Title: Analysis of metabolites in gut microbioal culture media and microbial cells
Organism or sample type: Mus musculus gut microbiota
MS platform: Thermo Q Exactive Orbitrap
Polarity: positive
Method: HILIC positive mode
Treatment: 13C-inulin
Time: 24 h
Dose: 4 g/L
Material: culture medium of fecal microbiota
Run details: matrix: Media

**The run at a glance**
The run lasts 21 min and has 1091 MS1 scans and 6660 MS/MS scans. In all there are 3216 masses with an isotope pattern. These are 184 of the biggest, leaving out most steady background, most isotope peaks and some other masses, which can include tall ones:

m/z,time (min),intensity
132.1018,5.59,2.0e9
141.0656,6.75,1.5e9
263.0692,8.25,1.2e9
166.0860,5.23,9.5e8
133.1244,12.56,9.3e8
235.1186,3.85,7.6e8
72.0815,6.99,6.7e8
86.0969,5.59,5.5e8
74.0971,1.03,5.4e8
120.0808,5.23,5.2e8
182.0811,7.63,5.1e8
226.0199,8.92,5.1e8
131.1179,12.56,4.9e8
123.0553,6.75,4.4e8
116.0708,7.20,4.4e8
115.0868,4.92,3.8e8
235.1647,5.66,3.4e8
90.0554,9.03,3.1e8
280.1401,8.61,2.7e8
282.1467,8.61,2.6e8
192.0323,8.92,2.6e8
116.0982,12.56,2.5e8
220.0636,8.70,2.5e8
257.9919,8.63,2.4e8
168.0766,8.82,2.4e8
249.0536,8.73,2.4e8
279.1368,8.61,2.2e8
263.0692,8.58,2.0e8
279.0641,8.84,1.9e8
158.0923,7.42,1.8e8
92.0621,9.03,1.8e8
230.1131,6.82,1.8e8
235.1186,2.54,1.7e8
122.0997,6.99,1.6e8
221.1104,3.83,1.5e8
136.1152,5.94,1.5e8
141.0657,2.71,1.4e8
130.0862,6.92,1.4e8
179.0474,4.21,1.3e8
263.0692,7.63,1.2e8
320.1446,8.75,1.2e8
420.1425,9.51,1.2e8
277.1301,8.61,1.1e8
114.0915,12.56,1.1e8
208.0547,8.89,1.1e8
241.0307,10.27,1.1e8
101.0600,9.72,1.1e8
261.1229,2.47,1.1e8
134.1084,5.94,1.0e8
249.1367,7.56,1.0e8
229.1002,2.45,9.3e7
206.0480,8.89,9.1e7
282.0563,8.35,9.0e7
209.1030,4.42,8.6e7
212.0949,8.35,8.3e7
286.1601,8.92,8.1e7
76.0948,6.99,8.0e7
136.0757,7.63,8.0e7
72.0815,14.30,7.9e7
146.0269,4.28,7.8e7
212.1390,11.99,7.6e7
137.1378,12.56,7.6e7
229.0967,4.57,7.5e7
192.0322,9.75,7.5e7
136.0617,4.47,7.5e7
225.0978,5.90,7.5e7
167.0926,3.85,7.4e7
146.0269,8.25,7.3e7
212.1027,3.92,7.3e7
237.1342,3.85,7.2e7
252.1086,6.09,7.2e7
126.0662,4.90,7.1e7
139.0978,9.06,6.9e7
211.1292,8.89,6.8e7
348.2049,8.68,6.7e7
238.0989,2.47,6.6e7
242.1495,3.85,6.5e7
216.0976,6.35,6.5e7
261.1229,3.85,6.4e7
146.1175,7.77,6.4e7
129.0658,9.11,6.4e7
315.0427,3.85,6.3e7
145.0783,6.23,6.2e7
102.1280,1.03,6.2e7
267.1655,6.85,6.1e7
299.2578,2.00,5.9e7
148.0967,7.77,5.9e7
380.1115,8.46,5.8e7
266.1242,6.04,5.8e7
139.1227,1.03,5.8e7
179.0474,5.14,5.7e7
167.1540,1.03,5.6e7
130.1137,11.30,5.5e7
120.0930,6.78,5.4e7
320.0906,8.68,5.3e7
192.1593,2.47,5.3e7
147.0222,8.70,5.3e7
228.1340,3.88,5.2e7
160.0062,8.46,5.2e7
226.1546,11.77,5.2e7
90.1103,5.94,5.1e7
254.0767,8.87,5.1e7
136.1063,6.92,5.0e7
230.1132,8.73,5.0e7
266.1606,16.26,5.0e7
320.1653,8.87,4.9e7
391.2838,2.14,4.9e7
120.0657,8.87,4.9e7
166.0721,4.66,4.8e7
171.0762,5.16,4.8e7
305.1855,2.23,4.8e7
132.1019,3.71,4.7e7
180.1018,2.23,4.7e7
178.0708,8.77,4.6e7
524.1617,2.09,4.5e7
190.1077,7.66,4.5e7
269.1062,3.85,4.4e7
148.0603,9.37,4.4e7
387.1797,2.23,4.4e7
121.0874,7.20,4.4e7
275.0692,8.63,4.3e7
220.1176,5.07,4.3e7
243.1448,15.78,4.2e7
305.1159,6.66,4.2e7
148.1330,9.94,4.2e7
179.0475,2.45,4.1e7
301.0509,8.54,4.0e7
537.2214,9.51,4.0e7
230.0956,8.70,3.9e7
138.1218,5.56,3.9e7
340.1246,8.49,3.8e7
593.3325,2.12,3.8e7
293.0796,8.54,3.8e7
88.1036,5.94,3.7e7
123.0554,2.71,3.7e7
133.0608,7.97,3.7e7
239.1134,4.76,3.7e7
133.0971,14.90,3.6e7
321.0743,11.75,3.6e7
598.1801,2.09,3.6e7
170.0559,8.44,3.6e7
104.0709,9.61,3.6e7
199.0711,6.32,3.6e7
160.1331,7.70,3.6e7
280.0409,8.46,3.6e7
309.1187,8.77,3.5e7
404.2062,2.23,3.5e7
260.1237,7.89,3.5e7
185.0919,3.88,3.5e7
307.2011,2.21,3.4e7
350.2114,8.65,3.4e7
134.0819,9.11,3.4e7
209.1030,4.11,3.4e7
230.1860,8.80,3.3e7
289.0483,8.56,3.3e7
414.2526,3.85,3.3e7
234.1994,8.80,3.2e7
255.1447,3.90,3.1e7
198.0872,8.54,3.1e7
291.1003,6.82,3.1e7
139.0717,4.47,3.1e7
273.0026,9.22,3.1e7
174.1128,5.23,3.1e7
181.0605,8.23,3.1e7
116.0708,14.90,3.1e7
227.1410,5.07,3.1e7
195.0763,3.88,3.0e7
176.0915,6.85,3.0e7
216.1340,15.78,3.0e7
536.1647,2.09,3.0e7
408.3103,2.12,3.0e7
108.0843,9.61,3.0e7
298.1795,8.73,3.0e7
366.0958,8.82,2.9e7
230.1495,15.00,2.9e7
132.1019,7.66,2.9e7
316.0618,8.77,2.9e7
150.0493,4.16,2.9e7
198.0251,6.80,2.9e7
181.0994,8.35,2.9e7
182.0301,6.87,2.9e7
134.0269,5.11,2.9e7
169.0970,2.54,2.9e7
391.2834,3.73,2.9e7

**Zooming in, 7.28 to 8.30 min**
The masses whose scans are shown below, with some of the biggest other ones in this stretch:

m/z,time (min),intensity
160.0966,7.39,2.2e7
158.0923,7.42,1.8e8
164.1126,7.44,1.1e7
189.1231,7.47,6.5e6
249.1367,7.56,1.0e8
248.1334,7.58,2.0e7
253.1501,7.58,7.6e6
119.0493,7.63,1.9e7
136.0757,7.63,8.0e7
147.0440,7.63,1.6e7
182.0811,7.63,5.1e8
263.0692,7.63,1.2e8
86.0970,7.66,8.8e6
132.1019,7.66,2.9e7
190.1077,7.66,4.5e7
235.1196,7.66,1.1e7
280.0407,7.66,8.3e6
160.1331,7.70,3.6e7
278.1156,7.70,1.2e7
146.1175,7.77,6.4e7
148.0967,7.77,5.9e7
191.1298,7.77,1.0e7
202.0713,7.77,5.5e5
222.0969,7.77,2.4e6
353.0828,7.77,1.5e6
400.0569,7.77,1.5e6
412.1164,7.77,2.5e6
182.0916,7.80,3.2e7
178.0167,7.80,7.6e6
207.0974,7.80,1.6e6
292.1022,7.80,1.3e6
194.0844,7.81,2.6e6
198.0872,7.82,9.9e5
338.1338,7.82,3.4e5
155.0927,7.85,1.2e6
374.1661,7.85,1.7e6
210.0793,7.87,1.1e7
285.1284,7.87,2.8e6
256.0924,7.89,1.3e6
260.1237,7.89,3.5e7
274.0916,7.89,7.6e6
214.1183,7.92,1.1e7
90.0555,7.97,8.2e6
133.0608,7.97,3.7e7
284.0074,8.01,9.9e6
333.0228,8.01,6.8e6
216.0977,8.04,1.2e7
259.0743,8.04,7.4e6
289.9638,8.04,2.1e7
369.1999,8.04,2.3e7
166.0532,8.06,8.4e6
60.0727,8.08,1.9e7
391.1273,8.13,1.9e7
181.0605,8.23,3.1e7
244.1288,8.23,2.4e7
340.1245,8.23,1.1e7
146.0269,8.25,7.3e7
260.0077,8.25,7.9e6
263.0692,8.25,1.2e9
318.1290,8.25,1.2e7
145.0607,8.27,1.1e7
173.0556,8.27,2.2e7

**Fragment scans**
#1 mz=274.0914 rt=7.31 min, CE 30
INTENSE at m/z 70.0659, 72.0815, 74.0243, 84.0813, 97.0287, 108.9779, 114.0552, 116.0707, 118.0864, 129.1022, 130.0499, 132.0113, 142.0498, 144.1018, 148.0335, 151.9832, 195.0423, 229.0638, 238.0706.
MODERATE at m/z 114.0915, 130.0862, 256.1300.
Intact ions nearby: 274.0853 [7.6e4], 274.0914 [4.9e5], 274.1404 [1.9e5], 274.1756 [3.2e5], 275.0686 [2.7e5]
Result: Best ion formula, uncertain: C11H16NO7+. The call may need more than this one scan. Confidence 0.58. The spectrum may be mixed.
Structure candidates, most likely first:
N-acetylneuraminate, CC(=O)NC1C(O)CC(O)(C(=O)O)OC1C(O)C(O)CO as [M+H-2H2O]+, p=0.19
5-N-Acetyl-2-deoxy-2,3-didehydro-neuraminic acid, CC(=O)NC1C(O)C=C(C(=O)O)OC1C(O)C(O)CO as [M+H-H2O]+, p=0.13
CC(=O)NC1C2CC(O)(OC1C(O)C(O)CO)C(=O)O2 as [M+H-H2O]+, p=0.03
not listed, p=0.65

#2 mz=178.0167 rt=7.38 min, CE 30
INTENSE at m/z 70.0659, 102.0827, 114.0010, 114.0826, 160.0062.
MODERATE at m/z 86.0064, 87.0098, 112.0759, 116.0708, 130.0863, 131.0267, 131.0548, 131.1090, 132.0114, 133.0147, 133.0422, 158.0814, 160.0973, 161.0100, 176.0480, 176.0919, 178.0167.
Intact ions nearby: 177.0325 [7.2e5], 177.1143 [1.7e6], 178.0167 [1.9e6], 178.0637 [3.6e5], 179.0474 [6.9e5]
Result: Likely formula C5H7NO4S ([M+H]+, ion C5H8NO4S+). Confidence 0.72.
Structure candidates for C5H7NO4S [M+H]+, most likely first:
Tidiacic, O=C(O)C1CSC(C(=O)O)N1, p=0.19
O=C(O)CCC(N=S)C(=O)O (in silico), p=0.04
2-(oxaldehydoylamino)-3-sulfanylpropanoic acid, O=CC(=O)NC(CS)C(=O)O, p=0.03
not listed, p=0.74

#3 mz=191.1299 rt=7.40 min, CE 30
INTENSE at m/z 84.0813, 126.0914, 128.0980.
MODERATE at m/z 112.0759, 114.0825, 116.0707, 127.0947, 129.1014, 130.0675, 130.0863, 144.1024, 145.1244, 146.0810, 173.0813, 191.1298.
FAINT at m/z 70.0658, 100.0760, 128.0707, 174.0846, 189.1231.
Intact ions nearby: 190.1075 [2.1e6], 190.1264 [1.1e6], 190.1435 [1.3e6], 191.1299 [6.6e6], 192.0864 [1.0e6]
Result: Best ion formula, uncertain: C8H17N2O3+. The selected precursor is its M+2 isotope peak.

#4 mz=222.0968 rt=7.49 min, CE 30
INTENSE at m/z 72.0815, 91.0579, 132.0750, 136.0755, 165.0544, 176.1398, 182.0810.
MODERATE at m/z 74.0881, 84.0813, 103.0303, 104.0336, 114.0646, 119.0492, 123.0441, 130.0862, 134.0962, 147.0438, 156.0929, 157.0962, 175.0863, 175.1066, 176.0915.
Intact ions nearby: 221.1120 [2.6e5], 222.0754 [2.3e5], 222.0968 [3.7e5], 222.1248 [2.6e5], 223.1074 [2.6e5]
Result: Likely formula C8H15NO6 ([M+H]+, ion C8H16NO6+). The spectrum may be mixed.

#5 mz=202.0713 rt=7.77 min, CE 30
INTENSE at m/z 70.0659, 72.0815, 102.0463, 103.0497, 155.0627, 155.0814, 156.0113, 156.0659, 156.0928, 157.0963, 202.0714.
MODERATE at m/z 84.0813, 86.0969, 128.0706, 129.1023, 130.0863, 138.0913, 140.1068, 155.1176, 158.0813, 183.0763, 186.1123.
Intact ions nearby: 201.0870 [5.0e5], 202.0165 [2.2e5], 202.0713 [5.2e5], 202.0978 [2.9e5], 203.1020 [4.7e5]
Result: Losses from the precursor: CH2O2 to 156.0659. Small ions: 158.0813 C7H12NO3+, 156.0659 C7H10NO3+, 84.0813 C5H10N+, 72.0815 C4H10N+, 70.0659 C4H8N+. The spectrum may be mixed.

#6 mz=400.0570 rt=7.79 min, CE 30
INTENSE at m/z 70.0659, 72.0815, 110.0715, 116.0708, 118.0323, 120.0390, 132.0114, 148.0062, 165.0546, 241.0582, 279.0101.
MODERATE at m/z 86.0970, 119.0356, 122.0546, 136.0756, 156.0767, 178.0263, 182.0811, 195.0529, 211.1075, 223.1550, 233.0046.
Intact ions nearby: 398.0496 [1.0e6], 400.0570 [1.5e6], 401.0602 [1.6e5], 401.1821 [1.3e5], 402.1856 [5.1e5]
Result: Small ions: 156.0767 C6H10N3O2+, 136.0756 C8H10NO+, 116.0708 C5H10NO2+, 110.0715 C5H8N3+, 72.0815 C4H10N+.

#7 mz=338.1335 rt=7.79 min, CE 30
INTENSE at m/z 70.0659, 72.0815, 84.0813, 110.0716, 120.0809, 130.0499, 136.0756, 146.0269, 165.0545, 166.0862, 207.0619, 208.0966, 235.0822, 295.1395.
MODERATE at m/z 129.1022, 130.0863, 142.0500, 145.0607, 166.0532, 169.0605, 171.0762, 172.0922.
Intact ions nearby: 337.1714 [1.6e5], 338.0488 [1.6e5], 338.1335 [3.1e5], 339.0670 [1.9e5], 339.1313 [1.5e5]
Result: Small ions: 136.0756 C8H10NO+, 130.0499 C5H8NO3+, 120.0809 C8H10N+, 110.0716 C5H8N3+, 84.0813 C5H10N+.

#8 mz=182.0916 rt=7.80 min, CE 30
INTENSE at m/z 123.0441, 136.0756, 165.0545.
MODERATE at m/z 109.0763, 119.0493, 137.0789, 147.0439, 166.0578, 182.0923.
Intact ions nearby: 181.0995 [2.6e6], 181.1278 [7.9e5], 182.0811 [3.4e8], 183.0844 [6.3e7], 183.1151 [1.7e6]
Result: Best ion formula, uncertain: C8H12N3O2+. The spectrum may be mixed.

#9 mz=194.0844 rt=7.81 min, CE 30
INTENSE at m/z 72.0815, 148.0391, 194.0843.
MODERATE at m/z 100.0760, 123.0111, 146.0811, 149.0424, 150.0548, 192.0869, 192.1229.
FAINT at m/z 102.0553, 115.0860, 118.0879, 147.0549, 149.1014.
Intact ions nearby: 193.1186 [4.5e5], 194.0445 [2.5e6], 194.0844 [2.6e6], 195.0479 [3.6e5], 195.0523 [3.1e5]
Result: Best ion formula, uncertain: C7H16NO3S+. The call may need more than this one scan. The spectrum may be mixed.

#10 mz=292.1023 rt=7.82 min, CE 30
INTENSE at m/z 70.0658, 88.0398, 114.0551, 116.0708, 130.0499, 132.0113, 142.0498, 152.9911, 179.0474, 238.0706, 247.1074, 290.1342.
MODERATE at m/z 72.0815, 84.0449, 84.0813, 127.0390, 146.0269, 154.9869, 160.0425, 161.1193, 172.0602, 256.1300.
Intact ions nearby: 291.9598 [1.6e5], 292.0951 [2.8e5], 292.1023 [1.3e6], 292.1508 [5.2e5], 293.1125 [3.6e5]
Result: Best ion formula, uncertain: C11H18NO8+. Confidence 0.65.

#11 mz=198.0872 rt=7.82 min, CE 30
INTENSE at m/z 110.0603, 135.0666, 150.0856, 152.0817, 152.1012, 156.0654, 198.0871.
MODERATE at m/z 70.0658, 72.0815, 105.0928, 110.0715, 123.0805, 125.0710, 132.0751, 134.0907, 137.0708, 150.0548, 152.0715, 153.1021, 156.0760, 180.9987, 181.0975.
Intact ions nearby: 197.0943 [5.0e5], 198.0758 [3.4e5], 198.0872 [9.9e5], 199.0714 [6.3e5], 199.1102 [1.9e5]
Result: Tentatively N-Acetylhistidine, CC(=O)NC(Cc1cnc[nH]1)C(=O)O or a related isomer (C8H11N3O3, [M+H]+). Confidence 0.62.
Structure candidates for C8H11N3O3 [M+H]+, most likely first:
N-Acetylhistidine, CC(=O)NC(Cc1cnc[nH]1)C(=O)O, p=0.26
not listed, p=0.74

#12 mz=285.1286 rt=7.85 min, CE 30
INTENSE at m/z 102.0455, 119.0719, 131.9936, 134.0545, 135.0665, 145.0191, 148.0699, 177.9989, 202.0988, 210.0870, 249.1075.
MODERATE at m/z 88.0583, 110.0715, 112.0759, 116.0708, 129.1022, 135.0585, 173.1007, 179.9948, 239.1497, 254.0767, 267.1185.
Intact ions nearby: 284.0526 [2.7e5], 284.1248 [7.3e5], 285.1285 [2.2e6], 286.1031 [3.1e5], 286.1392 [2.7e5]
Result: Losses from the precursor: H2O to 267.1185, 2 H2O to 249.1075. Small ions: 129.1022 C6H13N2O+, 116.0708 C5H10NO2+, 112.0759 C6H10NO+.

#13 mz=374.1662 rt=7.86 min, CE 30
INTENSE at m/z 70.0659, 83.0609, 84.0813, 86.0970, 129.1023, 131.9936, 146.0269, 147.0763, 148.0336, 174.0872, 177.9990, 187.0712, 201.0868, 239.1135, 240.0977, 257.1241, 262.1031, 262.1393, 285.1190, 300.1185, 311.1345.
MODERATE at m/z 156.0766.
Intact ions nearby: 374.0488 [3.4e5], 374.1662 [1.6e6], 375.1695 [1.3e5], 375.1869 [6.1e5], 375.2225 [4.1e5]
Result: Ranked ion formulas (unconfirmed): C14H24N5O7+, score 0.37. Small ions: 174.0872 C6H12N3O3+, 129.1023 C6H13N2O+, 86.0970 C5H12N+, 84.0813 C5H10N+, 83.0609 C4H7N2+.

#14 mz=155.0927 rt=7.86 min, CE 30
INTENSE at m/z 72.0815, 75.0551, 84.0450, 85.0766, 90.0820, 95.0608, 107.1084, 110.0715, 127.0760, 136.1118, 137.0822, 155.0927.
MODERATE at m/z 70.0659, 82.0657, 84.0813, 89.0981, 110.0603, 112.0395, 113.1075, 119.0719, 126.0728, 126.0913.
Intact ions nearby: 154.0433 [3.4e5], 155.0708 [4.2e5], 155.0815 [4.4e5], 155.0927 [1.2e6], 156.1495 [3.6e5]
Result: Likely formula C6H10N4O ([M+H]+, ion C6H11N4O+). Confidence 0.75.
Structure candidates for C6H10N4O [M+H]+, most likely first:
4,5,6,7-tetrahydro-1H-pteridin-4a-ol, OC12CN=CNC1=NCCN2, p=0.09
Cc1nc(N)nc(N)c1CO (in silico), p=0.04
not listed, p=0.87

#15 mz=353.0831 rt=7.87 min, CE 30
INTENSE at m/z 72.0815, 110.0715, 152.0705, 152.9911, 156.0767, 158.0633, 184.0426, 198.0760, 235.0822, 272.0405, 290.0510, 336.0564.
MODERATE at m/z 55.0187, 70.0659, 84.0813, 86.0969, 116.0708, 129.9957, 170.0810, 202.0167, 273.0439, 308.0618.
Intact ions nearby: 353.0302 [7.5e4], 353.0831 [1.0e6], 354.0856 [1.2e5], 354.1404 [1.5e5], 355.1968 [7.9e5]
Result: Losses from the precursor: NH3 to 336.0564, CH3NO to 308.0618. Small ions: 156.0767 C6H10N3O2+, 152.0705 C8H10NO2+, 116.0708 C5H10NO2+, 110.0715 C5H8N3+, 72.0815 C4H10N+.

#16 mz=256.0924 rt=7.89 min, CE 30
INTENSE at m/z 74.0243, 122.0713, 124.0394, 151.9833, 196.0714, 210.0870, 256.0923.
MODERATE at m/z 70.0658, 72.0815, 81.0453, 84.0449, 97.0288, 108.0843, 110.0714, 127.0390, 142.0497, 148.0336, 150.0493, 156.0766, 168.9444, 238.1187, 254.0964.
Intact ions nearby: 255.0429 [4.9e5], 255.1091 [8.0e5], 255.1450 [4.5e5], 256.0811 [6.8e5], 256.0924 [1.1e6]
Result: Losses from the precursor: CH2O2 to 210.0870, C2H4O2 to 196.0714. Small ions: 156.0766 C6H10N3O2+, 124.0394 C6H6NO2+, 122.0713 C6H8N3+, 110.0714 C5H8N3+, 74.0243 C2H4NO2+. The spectrum may be mixed.

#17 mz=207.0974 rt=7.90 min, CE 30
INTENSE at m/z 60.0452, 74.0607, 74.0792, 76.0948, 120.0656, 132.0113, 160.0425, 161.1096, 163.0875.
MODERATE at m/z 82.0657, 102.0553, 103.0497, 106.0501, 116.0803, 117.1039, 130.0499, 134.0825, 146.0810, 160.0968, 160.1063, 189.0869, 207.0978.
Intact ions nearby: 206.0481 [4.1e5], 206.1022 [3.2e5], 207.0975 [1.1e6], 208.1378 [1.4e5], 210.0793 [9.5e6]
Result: Best ion formula, uncertain: C7H15N2O5+.

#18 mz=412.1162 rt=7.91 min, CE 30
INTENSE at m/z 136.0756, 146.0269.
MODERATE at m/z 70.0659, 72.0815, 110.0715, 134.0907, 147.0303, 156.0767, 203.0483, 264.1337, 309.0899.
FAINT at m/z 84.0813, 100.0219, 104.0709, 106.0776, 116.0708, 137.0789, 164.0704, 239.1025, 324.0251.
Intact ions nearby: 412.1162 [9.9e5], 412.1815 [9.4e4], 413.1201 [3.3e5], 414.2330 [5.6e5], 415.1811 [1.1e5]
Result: Ranked ion formulas (unconfirmed): C17H22N3O7S+, score 0.09. Small ions: 156.0767 C6H10N3O2+, 136.0756 C8H10NO+, 110.0715 C5H8N3+, 72.0815 C4H10N+.

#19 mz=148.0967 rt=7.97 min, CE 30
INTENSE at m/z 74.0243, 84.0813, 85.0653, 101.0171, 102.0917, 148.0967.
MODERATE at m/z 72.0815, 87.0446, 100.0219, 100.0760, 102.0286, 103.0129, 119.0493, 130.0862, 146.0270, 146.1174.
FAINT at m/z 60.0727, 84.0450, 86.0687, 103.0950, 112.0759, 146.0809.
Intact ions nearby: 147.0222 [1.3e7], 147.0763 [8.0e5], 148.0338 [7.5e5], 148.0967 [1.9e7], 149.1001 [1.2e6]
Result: Ion formula C6H14NO3+; adduct and structure open. Confidence 1.00. Likely class: Carboxylic acids and derivatives.

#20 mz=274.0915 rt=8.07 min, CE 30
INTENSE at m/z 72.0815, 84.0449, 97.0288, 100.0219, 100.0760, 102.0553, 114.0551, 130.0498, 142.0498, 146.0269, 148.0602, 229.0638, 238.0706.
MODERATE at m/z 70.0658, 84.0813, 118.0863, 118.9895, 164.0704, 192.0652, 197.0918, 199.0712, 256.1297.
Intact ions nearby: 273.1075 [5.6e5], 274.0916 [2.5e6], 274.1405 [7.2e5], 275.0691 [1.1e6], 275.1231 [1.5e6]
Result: Best ion formula, uncertain: C11H16NO7+. A better scan would help confirm this. Confidence 0.79.

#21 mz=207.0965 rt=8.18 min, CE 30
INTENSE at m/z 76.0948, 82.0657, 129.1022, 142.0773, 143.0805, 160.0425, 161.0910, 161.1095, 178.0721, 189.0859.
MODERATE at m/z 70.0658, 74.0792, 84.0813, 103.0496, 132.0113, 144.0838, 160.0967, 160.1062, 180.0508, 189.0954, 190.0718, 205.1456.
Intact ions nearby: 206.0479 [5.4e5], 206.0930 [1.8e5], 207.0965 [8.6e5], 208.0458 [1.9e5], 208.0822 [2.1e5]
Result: Losses from the precursor: H2O to 189.0859, CH2O2 to 161.0910, CH2O2 + H2O to 143.0805. Small ions: 129.1022 C6H13N2O+, 82.0657 C5H8N+, 70.0658 C4H8N+.

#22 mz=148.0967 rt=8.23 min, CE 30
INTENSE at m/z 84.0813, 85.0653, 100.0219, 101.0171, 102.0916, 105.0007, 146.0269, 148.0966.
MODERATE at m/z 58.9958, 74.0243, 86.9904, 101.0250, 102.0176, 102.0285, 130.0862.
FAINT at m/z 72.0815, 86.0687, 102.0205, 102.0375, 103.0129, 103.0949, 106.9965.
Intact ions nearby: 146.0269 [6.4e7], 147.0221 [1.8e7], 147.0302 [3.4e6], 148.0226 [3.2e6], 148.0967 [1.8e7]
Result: Ion formula C6H14NO3+; adduct and structure open. Much of the strong signal is not assigned to this ion.

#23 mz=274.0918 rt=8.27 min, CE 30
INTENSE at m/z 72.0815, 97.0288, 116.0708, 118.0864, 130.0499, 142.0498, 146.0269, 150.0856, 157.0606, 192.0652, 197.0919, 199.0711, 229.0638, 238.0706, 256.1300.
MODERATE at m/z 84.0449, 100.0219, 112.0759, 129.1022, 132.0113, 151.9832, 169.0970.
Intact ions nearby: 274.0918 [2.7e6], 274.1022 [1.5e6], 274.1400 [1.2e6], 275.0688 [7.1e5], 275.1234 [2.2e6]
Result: Losses from the precursor: 2 H2O to 238.0706. Small ions: 142.0498 C6H8NO3+, 130.0499 C5H8NO3+, 118.0864 C5H12NO2+, 97.0288 C5H5O2+, 72.0815 C4H10N+. The spectrum may be mixed.

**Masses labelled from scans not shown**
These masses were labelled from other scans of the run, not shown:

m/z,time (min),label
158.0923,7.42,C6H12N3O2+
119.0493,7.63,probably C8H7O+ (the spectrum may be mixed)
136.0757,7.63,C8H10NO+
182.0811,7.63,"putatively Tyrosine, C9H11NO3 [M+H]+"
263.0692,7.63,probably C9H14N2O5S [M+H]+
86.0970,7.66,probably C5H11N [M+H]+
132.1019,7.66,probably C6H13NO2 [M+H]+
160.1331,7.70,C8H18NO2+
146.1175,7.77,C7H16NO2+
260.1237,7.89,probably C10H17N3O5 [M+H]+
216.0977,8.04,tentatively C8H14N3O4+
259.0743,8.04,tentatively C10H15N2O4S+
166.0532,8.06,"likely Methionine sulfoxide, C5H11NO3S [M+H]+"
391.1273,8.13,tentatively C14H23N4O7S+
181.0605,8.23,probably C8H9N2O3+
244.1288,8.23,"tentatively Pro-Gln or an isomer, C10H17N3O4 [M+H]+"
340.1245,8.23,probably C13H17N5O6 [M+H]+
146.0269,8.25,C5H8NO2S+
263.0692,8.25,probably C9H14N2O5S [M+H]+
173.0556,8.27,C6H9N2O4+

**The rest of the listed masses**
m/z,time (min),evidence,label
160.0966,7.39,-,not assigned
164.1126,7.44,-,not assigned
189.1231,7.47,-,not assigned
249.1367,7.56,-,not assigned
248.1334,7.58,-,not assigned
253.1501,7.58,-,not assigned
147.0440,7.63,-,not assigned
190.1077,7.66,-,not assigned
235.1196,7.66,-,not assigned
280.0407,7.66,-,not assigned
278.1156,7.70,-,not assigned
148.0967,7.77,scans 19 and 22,C6H14NO3+
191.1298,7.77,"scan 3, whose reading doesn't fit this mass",not assigned
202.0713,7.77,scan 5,not assigned
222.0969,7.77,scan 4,probably C8H15NO6 [M+H]+ (the spectrum may be mixed)
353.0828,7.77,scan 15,not assigned
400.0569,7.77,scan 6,not assigned
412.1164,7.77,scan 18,not assigned
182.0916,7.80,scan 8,tentatively C8H12N3O2+ (the spectrum may be mixed)
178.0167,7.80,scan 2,probably C5H7NO4S [M+H]+
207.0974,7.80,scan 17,tentatively C7H15N2O5+
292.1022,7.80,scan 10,tentatively C11H18NO8+
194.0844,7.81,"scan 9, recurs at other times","tentatively C7H16NO3S+ (the spectrum may be mixed) (perhaps background, or a peak's tail)"
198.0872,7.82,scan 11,"tentatively N-Acetylhistidine or an isomer, C8H11N3O3 [M+H]+"
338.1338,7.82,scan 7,not assigned
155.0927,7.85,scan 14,probably C6H10N4O [M+H]+
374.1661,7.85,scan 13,not assigned
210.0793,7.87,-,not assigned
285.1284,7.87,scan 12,not assigned
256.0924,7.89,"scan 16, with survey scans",probably an isotope peak of 253.0928
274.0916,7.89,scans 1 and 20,tentatively C11H16NO7+ (the spectrum may be mixed)
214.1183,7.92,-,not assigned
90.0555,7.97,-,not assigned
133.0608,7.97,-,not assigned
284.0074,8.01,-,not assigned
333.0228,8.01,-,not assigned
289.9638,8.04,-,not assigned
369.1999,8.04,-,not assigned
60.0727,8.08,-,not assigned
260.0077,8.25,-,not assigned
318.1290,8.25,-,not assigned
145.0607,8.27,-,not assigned